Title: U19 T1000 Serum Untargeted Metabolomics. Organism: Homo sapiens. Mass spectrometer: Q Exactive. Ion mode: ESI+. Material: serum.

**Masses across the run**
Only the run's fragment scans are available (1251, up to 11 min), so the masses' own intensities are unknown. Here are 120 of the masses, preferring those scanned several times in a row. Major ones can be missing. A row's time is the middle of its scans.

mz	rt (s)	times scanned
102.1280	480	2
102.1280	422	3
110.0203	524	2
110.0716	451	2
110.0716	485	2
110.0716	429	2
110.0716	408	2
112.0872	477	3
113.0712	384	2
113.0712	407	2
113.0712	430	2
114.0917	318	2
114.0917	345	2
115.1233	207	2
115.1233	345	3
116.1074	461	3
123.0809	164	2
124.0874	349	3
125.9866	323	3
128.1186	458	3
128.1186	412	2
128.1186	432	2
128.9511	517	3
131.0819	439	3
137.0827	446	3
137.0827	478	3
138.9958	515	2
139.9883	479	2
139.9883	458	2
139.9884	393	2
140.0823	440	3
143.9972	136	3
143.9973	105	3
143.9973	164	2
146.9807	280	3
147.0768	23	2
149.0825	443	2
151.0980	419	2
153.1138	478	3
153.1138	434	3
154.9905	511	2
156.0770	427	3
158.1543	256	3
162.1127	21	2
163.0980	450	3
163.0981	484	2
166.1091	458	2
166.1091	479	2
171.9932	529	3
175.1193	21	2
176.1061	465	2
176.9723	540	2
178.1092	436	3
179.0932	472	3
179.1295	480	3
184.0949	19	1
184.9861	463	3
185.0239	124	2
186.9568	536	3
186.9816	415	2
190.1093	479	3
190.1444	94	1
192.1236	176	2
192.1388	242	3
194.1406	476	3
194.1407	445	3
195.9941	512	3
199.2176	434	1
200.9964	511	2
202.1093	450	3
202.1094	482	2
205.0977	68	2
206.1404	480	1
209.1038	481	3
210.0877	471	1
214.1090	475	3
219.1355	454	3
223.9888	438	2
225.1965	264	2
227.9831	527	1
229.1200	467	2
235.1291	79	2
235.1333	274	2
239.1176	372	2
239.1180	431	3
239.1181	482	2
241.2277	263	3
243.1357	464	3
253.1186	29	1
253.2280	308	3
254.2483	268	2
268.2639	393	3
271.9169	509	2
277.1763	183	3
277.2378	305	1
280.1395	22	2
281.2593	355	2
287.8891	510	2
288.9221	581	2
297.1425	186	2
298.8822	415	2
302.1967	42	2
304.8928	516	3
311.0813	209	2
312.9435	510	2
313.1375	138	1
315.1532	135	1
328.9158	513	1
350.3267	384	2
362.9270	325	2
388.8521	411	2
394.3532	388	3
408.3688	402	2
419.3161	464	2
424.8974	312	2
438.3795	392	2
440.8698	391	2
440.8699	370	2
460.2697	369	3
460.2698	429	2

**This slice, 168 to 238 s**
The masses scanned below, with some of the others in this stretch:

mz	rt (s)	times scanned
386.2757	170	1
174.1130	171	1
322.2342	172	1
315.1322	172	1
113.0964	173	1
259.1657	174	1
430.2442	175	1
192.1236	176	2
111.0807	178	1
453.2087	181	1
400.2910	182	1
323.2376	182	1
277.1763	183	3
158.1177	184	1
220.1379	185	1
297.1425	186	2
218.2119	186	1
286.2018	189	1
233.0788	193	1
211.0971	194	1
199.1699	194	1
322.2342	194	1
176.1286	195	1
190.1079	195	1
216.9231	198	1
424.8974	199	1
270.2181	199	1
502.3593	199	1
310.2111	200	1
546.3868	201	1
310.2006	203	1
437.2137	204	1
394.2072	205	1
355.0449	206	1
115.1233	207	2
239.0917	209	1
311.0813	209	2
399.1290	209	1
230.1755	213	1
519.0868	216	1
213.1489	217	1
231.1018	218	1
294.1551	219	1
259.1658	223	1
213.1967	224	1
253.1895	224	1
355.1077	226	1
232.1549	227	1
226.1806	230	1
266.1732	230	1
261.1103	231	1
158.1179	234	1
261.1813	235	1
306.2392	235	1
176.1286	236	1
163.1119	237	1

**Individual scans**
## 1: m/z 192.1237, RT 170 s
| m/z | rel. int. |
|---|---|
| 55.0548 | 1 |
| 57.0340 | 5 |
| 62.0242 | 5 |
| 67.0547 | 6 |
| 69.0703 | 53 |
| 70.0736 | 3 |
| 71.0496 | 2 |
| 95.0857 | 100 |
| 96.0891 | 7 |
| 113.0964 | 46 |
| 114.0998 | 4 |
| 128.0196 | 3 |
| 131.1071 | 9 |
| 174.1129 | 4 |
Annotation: The ion is C8H18NO4+.

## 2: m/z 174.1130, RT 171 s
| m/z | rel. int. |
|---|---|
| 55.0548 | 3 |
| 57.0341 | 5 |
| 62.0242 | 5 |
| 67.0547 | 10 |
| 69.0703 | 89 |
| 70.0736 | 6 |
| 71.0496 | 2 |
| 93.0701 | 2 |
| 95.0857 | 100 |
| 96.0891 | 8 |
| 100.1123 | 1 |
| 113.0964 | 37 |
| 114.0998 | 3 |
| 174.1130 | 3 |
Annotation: The ion is C8H16NO3+.

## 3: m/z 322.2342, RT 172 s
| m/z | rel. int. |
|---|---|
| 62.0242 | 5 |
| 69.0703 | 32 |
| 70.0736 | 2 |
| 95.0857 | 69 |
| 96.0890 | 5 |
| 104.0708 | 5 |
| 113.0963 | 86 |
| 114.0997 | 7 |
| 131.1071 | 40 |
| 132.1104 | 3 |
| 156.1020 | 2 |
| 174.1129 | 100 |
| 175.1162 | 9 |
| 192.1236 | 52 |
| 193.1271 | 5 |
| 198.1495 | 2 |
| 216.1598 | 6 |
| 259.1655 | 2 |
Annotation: Fragments with one fitting formula: 174.1129 C8H16NO3+, 131.1071 C7H15O2+, 113.0963 C7H13O+, 95.0857 C7H11+, 69.0703 C5H9+. No confident formula. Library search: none.

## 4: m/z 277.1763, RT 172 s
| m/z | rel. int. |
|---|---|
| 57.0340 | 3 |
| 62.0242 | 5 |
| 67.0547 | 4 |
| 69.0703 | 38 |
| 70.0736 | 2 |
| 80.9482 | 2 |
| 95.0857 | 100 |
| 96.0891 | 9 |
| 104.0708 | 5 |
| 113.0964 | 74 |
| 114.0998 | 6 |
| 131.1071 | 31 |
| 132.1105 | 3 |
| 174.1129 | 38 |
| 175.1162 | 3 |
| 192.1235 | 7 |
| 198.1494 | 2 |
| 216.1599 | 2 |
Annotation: Tentatively CC(O)CC(C)(COC(N)=O)COC(=O)NC(C)C (C12H24N2O5, [M+H]+). Likely class: Carboxylic acids and derivatives.
Chance of each structure for C12H24N2O5 [M+H]+: 54% CC(O)CC(C)(COC(N)=O)COC(=O)NC(C)C | 3% CCCNC(=O)OCC(C)(COC(N)=O)CC(C)O (in silico) | 43% something else

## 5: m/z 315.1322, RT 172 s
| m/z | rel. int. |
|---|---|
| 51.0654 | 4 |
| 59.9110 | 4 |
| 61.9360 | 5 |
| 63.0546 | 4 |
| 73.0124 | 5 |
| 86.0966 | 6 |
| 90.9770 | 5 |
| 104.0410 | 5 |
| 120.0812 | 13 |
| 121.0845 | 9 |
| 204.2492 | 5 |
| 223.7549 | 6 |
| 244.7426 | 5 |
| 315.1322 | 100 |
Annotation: The ion is C12H24KN2O5+. Another ion of the same compound would help confirm this.

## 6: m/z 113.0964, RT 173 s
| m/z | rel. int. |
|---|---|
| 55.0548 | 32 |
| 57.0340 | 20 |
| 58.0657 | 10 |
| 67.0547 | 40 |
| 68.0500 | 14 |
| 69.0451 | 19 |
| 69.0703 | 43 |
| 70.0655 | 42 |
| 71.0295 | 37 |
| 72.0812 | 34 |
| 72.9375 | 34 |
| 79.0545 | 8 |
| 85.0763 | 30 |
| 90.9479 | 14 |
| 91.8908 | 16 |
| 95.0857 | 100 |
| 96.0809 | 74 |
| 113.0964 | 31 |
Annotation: Precursor loses H2O to 95.0857, C2H6O to 67.0547, C4H8 to 57.0340. Fragments with one fitting formula: 95.0857 C7H11+, 72.0812 C4H10N+, 70.0655 C4H8N+, 69.0703 C5H9+, 67.0547 C5H7+. Often a marker: 70.0655 (proline immonium); isomers are possible. No confident formula. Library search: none.

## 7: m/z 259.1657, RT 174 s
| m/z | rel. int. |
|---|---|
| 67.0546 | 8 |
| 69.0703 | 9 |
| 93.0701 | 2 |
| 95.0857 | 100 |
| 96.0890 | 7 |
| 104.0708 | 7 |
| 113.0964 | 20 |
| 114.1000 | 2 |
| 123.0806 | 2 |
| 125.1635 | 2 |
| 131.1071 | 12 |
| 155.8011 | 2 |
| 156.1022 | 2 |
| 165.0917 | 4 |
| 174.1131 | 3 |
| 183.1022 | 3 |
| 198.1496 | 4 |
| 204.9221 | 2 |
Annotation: C12H23N2O4+; most likely C12H22N2O4 as [M+H]+. No structure assigned. Likely class: Carboxylic acids and derivatives.

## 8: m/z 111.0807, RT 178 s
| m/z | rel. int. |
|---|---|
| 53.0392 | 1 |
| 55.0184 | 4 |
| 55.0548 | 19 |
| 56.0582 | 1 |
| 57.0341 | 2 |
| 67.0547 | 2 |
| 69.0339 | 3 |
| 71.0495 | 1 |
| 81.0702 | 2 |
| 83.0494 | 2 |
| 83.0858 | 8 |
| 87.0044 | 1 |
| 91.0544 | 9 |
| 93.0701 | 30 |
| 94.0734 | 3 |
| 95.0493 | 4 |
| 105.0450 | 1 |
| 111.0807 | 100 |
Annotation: The ion is C7H11O+.

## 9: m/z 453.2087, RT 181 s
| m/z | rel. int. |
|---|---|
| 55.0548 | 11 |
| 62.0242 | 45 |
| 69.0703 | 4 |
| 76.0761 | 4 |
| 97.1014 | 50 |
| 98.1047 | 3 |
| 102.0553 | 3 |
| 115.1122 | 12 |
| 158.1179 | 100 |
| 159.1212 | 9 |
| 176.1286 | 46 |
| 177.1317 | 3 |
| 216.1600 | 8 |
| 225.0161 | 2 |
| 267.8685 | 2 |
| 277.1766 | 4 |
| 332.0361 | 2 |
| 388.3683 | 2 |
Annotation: Fragments with one fitting formula: 158.1179 C8H16NO2+, 115.1122 C7H15O+, 97.1014 C7H13+, 55.0548 C4H7+. Formula candidates: C18H33N2O11+ 0.50. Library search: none.

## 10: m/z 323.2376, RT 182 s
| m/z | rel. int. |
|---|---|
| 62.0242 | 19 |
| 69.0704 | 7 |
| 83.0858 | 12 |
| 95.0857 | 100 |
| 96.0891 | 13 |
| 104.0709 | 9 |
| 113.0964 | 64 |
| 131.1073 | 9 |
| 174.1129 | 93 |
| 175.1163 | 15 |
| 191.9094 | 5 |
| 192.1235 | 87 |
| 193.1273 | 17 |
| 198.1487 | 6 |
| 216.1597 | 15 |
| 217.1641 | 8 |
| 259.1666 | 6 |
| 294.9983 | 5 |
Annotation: Fragments with one fitting formula: 131.1073 C7H15O2+, 113.0964 C7H13O+, 104.0709 C4H10NO2+, 95.0857 C7H11+, 83.0858 C6H11+. No confident formula. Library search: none.

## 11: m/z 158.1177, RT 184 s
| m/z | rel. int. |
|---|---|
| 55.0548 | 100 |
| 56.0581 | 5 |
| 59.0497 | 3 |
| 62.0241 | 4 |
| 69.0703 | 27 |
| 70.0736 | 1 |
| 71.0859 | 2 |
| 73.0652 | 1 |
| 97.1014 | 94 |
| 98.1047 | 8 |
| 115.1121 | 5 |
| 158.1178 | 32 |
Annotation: Fragments: 97.1014 C7H13+, 55.0548 C4H7+. The ion is C8H16NO2+.

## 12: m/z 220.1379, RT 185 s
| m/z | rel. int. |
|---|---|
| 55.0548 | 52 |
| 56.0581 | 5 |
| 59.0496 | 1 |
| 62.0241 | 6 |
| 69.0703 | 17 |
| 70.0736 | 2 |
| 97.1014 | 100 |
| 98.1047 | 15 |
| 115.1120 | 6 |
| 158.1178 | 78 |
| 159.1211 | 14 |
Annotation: Tentatively Meprobamate, CCCC(C)(COC(N)=O)COC(N)=O (C9H18N2O4, [M+H]+). Likely class: Carboxylic acids and derivatives. What was isolated is the M+1 isotope of that ion.

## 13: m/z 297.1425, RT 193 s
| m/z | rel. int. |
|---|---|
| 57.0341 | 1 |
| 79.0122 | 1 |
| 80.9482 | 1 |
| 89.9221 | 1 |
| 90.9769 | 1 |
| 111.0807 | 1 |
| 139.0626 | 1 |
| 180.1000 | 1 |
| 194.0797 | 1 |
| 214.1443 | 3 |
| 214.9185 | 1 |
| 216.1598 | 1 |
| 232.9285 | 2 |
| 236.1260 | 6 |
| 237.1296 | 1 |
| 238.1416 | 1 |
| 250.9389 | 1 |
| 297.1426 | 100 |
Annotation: Best ion formula, uncertain: C12H22N2NaO5+.

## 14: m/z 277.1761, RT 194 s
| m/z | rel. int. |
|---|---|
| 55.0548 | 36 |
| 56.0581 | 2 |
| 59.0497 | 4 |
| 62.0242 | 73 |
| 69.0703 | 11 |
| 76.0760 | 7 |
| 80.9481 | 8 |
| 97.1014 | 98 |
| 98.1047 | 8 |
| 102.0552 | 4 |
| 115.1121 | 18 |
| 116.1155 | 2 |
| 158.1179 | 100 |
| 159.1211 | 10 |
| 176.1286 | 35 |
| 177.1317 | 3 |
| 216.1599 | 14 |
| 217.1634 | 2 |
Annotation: C12H25N2O5+; most likely C12H24N2O5 as [M+H]+. No structure assigned. Likely class: Carboxylic acids and derivatives.
Chance of each structure for C12H24N2O5 [M+H]+: 19% CCCC(C)(COC(N)=O)COC(=O)NC(C)CO (in silico) | 3% CC(O)CC(C)(COC(N)=O)COC(=O)NC(C)C | 78% something else

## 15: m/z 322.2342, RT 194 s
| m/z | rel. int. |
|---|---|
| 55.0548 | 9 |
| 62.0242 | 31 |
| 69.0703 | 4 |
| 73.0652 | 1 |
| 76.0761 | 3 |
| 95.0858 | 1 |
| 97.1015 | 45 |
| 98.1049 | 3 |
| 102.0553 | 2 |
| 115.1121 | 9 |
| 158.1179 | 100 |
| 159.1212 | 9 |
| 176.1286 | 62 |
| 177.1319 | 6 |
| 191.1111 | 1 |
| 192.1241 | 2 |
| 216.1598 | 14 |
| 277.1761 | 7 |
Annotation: Best ion formula, uncertain: C14H32N3O5+.

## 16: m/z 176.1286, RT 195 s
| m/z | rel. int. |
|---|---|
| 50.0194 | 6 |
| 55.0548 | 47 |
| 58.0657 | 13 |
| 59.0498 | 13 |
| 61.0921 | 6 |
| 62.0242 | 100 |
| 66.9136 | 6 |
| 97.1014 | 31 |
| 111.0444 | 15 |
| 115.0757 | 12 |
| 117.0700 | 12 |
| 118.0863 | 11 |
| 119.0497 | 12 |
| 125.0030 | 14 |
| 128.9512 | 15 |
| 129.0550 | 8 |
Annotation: C8H18NO3+; most likely C8H17NO3 as [M+H]+. No structure assigned. Likely class: Carboxylic acids and derivatives.
Chance of each structure for C8H17NO3 [M+H]+: 10% [2-(hydroxymethyl)-2-methylpentyl] carbamate, CCCC(C)(CO)COC(N)=O | 4% [2-ethyl-2-(hydroxymethyl)butyl] carbamate, CCC(CC)(CO)COC(N)=O | 86% something else

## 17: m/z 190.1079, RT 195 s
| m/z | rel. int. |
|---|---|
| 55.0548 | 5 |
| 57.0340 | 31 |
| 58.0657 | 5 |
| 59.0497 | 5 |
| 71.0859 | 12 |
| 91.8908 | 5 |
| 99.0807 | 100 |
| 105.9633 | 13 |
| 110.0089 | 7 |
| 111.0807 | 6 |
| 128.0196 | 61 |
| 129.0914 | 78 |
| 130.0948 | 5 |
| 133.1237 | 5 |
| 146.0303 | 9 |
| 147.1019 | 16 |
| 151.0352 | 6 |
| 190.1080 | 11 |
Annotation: Precursor loses HNCO to 147.1019. Fragments with one fitting formula: 147.1019 C7H15O3+, 129.0914 C7H13O2+, 99.0807 C6H11O+, 71.0859 C5H11+, 57.0340 C3H5O+. No confident formula. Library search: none.

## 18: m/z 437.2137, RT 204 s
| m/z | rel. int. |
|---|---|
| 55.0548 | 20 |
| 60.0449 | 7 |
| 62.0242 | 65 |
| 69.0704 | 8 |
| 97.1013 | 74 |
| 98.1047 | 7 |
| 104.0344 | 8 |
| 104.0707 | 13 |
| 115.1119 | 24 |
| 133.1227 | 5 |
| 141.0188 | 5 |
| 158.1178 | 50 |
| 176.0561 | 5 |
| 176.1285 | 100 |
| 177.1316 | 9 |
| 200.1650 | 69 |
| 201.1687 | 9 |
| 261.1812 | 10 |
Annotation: Peaks explained: 176.1285 C8H18NO3+, 97.1013 C7H13+. C18H33N2O10+; most likely C18H32N2O10 as [M+H]+. No structure assigned. Likely class: Carboxylic acids and derivatives.
Chance of each structure for C18H32N2O10 [M+H]+: 45% CCCC(C)(COC(=O)NC(C)C)COC(=O)NC1OC(C(=O)O)C(O)C(O)C1O | 55% something else

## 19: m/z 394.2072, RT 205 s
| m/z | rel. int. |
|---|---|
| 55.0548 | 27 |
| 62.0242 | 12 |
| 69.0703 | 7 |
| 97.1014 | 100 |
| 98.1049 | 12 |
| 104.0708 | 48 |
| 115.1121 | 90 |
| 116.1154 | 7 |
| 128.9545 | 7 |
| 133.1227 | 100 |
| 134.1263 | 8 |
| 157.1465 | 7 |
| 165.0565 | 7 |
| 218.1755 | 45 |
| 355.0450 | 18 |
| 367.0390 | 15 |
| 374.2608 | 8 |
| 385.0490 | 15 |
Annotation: Precursor loses C6H8O6 to 218.1755. Fragments with one fitting formula: 133.1227 C7H17O2+, 115.1121 C7H15O+, 104.0708 C4H10NO2+, 97.1014 C7H13+, 55.0548 C4H7+. Formula candidates: C17H32NO9+ 0.42. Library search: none.

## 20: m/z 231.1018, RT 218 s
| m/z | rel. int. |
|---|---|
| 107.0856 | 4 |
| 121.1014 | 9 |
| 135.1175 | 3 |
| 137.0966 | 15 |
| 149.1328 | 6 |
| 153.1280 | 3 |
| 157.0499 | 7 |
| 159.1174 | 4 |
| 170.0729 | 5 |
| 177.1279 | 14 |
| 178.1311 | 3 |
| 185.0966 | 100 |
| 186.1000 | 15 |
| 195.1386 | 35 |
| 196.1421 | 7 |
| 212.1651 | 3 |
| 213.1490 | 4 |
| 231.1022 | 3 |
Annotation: C14H15O3+; most likely C14H14O3 as [M+H]+. No structure assigned. Likely class: Naphthalenes.

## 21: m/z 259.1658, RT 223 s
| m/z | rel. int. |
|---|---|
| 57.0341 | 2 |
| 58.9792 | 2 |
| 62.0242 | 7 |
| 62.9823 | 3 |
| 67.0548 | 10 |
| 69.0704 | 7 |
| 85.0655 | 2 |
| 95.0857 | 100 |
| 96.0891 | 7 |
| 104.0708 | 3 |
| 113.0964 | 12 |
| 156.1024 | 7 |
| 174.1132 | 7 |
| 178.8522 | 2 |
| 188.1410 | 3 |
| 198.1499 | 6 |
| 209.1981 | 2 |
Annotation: C12H23N2O4+; most likely C12H22N2O4 as [M+H]+. No structure assigned. Likely class: Carboxylic acids and derivatives.

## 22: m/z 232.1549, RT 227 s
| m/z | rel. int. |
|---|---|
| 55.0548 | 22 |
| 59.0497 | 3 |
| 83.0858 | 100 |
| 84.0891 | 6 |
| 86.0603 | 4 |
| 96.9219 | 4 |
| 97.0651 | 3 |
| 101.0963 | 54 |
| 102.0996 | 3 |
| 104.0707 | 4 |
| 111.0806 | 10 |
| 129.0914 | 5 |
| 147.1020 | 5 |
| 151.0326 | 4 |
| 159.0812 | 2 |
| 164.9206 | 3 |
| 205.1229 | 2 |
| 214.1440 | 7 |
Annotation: The ion is C11H22NO4+.

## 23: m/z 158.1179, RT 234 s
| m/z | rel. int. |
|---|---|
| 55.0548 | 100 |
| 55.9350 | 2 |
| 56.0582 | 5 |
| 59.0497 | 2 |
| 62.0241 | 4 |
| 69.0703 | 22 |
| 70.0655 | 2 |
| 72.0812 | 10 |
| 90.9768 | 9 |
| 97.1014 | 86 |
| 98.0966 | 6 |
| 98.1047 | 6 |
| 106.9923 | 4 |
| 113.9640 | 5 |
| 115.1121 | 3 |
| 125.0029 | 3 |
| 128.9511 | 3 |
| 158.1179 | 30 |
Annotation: The ion is C8H16NO2+.

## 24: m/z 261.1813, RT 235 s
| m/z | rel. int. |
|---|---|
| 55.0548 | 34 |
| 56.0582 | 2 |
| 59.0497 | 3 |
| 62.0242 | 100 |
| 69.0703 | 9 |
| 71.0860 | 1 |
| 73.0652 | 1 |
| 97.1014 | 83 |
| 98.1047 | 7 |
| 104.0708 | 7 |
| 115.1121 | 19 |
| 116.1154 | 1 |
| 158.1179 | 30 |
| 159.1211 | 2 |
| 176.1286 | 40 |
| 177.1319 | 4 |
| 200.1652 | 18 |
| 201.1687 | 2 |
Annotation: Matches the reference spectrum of Carisoprodol. Formula C12H24N2O4, ion [M+H]+, structure CCCC(C)(COC(N)=O)COC(=O)NC(C)C. Compound class: Organic acids and derivatives / Carboxylic acids and derivatives.

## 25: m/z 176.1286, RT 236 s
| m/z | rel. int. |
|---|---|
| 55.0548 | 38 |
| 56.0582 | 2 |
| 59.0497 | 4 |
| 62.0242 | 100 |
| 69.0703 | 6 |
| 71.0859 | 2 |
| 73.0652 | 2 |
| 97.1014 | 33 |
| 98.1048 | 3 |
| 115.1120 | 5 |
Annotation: Assigned product ions: 97.1014 C7H13+, 62.0242 CH4NO2+, 55.0548 C4H7+. The ion is C8H18NO3+. Likely class: Carboxylic acids and derivatives.

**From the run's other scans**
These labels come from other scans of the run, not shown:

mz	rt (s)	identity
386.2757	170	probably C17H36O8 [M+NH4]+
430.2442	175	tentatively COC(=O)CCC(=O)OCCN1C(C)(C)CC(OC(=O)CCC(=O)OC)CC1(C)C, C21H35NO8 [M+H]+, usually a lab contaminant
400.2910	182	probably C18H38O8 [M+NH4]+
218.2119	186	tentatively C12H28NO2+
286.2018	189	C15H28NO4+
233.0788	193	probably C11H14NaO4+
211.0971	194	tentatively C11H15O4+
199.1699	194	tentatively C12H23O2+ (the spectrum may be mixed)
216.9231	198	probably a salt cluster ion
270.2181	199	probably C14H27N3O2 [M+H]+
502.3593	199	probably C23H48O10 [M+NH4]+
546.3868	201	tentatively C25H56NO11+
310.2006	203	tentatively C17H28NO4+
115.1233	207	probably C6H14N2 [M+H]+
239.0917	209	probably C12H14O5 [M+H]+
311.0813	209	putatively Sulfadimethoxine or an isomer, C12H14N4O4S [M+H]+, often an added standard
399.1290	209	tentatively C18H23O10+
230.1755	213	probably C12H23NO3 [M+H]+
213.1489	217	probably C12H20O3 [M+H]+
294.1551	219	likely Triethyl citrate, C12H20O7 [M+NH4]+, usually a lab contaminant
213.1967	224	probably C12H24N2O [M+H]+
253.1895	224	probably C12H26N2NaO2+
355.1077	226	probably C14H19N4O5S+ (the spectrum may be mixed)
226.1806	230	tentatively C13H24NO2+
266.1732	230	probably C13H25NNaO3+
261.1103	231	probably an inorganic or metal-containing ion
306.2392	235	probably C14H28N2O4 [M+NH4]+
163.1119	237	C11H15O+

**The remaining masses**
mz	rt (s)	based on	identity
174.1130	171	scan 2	C8H16NO3+
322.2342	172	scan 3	unlabelled
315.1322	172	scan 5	probably C12H24KN2O5+
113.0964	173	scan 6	unlabelled
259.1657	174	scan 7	probably C12H22N2O4 [M+H]+
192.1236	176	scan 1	C8H18NO4+
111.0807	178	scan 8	C7H11O+
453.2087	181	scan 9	unlabelled
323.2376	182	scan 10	unlabelled
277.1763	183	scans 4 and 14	tentatively CC(O)CC(C)(COC(N)=O)COC(=O)NC(C)C, C12H24N2O5 [M+H]+
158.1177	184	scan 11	C8H16NO2+
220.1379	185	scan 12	perhaps an isotope peak of C9H19N2O4+
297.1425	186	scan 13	tentatively C12H22N2NaO5+
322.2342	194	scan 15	tentatively C14H32N3O5+
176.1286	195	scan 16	probably C8H17NO3 [M+H]+
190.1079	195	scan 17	unlabelled
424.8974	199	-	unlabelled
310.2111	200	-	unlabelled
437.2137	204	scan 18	probably C18H32N2O10 [M+H]+
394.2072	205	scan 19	unlabelled
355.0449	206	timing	probably [M+2Na-H]+ of the molecule that gives 311.0813 (putatively Sulfadimethoxine or an isomer), often an added standard
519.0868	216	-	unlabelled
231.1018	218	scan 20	probably C14H14O3 [M+H]+
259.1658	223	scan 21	probably C12H22N2O4 [M+H]+
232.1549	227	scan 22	C11H22NO4+
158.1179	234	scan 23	C8H16NO2+
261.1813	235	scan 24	putatively Carisoprodol, C12H24N2O4 [M+H]+
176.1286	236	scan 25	C8H18NO3+

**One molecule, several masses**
- At 209 s, 2 masses probably come from one molecule, putatively Sulfadimethoxine or an isomer (C12H14N4O4S), often an added standard: 311.0813 [M+H]+ and 355.0449 [M+2Na-H]+.